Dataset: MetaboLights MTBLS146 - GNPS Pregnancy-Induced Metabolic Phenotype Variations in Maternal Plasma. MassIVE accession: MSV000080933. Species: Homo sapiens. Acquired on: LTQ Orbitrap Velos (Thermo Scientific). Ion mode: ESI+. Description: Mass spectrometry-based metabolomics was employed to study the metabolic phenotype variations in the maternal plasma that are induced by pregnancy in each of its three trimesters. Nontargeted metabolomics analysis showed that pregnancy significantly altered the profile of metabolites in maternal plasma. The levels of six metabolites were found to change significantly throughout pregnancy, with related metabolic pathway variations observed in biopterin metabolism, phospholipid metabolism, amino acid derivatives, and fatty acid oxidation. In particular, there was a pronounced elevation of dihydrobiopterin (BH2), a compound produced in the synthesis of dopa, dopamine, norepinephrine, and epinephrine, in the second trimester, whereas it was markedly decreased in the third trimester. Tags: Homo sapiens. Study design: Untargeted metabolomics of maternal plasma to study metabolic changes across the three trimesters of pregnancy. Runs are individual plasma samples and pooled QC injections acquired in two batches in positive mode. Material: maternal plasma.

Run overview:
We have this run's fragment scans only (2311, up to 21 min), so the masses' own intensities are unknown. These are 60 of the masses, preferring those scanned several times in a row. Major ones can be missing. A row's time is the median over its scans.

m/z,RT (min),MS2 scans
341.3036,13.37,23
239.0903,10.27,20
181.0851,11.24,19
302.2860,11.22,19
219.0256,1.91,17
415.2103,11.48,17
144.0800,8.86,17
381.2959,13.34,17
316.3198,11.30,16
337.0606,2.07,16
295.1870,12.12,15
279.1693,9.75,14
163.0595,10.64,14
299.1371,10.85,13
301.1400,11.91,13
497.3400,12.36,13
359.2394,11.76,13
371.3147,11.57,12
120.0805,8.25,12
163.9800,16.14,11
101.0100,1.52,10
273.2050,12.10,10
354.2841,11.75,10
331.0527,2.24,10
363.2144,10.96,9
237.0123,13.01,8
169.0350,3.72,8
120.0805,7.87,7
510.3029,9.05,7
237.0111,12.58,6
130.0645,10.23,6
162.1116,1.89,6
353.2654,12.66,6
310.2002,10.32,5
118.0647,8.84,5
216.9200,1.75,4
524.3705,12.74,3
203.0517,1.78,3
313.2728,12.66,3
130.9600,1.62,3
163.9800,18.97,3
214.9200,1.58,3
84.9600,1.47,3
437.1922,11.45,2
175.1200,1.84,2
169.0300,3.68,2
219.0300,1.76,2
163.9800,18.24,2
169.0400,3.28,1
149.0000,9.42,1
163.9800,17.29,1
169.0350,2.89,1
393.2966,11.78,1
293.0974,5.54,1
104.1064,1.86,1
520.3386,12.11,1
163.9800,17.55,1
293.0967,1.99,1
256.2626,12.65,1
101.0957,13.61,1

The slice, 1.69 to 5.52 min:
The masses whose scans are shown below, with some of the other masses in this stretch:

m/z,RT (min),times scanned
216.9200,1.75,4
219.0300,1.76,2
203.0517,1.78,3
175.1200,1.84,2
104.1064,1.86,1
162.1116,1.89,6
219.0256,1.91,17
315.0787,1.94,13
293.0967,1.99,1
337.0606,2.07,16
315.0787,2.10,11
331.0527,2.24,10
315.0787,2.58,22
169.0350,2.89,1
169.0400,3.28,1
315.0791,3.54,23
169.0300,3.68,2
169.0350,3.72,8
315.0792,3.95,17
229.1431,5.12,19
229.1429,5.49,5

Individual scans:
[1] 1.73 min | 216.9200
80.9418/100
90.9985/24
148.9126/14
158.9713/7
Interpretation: Reads as inorganic or metal-containing ion. Confidence 0.65.

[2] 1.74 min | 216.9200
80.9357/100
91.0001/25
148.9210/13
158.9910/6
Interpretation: Reads as inorganic or metal-containing ion. This scan alone may not settle the call. Confidence 0.78.

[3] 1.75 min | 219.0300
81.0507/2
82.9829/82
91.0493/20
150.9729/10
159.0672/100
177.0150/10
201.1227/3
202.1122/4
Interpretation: Reads as inorganic or metal-containing ion. This scan alone may not settle the call. Confidence 0.78.

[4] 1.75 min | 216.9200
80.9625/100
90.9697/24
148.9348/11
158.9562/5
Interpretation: Reads as inorganic or metal-containing ion. Confidence 0.65.

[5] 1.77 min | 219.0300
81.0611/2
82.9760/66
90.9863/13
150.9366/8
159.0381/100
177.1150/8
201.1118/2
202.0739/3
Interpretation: Reads as inorganic or metal-containing ion. This scan alone may not settle the call. Confidence 0.78.

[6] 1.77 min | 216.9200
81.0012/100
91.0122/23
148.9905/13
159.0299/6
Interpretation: Reads as inorganic or metal-containing ion. This scan alone may not settle the call. Confidence 0.78.

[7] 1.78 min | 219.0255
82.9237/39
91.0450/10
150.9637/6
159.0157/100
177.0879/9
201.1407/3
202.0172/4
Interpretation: Reads as inorganic or metal-containing ion. This scan alone may not settle the call. Confidence 0.77.

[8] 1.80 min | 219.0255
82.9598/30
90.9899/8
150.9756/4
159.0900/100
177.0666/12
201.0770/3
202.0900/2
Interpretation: Reads as inorganic or metal-containing ion. This scan alone may not settle the call. Confidence 0.78.

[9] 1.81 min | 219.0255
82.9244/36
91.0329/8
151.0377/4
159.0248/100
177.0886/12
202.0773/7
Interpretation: Reads as inorganic or metal-containing ion. This scan alone may not settle the call. Confidence 0.78.

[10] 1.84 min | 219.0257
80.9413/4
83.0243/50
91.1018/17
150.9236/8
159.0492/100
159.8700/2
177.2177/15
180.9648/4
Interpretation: Reads as inorganic or metal-containing ion. This scan alone may not settle the call. Confidence 0.78.

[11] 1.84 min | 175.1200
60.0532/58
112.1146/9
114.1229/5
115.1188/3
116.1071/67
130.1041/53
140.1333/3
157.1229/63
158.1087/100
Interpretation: Tentative composition C6H15N4O2+. Much of the strong signal is not assigned to this ion.

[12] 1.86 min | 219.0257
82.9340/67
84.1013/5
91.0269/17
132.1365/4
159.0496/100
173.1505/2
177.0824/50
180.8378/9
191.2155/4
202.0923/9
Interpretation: Reads as inorganic or metal-containing ion. This scan alone may not settle the call. Confidence 0.78.

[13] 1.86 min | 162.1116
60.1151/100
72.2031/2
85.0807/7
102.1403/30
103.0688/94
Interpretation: Tentative composition C7H16NO3+. This scan alone may not settle the call. Much of the strong signal is not assigned to this ion.

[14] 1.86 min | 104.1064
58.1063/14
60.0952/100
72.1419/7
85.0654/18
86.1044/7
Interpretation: Tentative composition C5H14NO+. Much of the strong signal is not assigned to this ion.

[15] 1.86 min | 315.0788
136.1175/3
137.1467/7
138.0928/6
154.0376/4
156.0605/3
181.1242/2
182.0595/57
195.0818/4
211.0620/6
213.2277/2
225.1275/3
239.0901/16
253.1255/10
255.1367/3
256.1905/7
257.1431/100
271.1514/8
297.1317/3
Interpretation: Tentative composition C10H16N2NaO8+. This scan alone may not settle the call. Much of the strong signal is not assigned to this ion.

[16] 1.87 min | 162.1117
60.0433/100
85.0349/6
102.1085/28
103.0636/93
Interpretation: Tentative composition C7H16NO3+. This scan alone may not settle the call. Confidence 0.87.
Assigned peaks:
60.0433 C2H6NO+ loss of C5H10O2

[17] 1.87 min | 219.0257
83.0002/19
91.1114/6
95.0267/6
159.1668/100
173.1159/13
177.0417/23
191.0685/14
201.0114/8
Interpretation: Reads as inorganic or metal-containing ion. This scan alone may not settle the call. Confidence 0.78.

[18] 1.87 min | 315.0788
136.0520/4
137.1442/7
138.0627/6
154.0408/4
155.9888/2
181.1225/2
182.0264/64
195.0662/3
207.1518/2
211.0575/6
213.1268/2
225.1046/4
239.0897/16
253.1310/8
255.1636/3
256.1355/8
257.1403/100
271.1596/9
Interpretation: Tentative composition C10H16N2NaO8+. This scan alone may not settle the call. Much of the strong signal is not assigned to this ion.

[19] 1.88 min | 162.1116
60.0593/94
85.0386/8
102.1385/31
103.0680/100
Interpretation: Tentative composition C7H16NO3+. This scan alone may not settle the call. Much of the strong signal is not assigned to this ion.

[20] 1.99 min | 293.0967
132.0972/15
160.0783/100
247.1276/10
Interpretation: The ion is C10H17N2O8+. This scan alone may not settle the call. Much of the strong signal is not assigned to this ion.

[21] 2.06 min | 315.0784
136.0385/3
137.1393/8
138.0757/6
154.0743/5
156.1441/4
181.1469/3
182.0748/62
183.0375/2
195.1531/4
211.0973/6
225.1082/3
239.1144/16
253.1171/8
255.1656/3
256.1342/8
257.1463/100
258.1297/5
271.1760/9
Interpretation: Tentative composition C10H16N2NaO8+. This scan alone may not settle the call. Much of the strong signal is not assigned to this ion.

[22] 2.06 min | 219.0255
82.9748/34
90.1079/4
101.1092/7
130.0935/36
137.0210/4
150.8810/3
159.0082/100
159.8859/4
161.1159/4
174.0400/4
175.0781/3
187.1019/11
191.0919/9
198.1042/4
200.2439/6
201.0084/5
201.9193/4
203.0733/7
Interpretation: Reads as inorganic or metal-containing ion. This scan alone may not settle the call. Confidence 0.75.

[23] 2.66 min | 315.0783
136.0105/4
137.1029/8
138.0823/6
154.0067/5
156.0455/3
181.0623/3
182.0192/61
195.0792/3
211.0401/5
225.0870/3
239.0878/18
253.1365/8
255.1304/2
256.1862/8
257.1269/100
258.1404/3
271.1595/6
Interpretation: Tentative composition C10H16N2NaO8+. This scan alone may not settle the call. Much of the strong signal is not assigned to this ion.

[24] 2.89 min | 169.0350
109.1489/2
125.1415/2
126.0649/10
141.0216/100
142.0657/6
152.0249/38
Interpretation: Tentative composition C5H5N4O3+. This scan alone may not settle the call. Much of the strong signal is not assigned to this ion.

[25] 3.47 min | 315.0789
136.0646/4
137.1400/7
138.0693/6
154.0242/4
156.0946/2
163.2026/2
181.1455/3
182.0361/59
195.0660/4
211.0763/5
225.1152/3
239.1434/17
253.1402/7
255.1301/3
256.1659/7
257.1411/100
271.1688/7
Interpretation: Tentative composition C10H16N2NaO8+. This scan alone may not settle the call. Much of the strong signal is not assigned to this ion.

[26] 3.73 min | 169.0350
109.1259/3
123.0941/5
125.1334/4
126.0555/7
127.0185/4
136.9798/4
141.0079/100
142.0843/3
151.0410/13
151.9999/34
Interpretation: The ion is C5H5N4O3+. This scan alone may not settle the call. Much of the strong signal is not assigned to this ion.

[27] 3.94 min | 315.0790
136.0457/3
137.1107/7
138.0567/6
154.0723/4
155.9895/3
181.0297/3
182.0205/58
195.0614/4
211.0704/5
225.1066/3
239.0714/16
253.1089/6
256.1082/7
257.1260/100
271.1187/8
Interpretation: The ion is C10H16N2NaO8+. This scan alone may not settle the call. Much of the strong signal is not assigned to this ion.

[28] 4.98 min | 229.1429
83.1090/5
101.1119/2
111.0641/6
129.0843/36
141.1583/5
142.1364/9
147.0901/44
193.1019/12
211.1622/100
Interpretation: Tentative composition C12H21O4+. This scan alone may not settle the call. Much of the strong signal is not assigned to this ion.

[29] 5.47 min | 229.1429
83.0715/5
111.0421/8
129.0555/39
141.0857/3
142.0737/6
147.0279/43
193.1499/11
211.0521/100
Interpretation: Tentative composition C12H21O4+. This scan alone may not settle the call. Much of the strong signal is not assigned to this ion.

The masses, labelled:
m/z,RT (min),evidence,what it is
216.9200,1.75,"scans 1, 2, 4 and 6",probably an inorganic or metal-containing ion
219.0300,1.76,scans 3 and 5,probably an inorganic or metal-containing ion
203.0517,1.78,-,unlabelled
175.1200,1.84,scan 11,tentatively C6H15N4O2+ (the spectrum may be mixed)
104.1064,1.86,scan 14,tentatively C5H14NO+ (the spectrum may be mixed)
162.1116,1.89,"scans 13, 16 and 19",tentatively C7H16NO3+ (the spectrum may be mixed)
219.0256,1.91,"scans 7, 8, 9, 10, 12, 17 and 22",probably an inorganic or metal-containing ion
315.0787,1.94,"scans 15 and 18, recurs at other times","tentatively C10H16N2NaO8+ (the spectrum may be mixed) (perhaps background, or a peak's tail)"
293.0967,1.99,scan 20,probably C10H17N2O8+ (the spectrum may be mixed)
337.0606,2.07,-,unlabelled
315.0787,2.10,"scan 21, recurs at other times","tentatively C10H16N2NaO8+ (the spectrum may be mixed) (perhaps background, or a peak's tail)"
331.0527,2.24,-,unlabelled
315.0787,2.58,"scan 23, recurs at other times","tentatively C10H16N2NaO8+ (the spectrum may be mixed) (perhaps background, or a peak's tail)"
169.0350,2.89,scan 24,tentatively C5H5N4O3+ (the spectrum may be mixed)
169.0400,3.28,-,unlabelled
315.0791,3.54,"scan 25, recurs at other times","tentatively C10H16N2NaO8+ (the spectrum may be mixed) (perhaps background, or a peak's tail)"
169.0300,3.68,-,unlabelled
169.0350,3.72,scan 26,probably C5H5N4O3+ (the spectrum may be mixed)
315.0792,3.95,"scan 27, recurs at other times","probably C10H16N2NaO8+ (the spectrum may be mixed) (perhaps background, or a peak's tail)"
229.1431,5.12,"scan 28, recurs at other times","tentatively C12H21O4+ (the spectrum may be mixed) (perhaps background, or a peak's tail)"
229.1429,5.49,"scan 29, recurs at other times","tentatively C12H21O4+ (the spectrum may be mixed) (perhaps background, or a peak's tail)"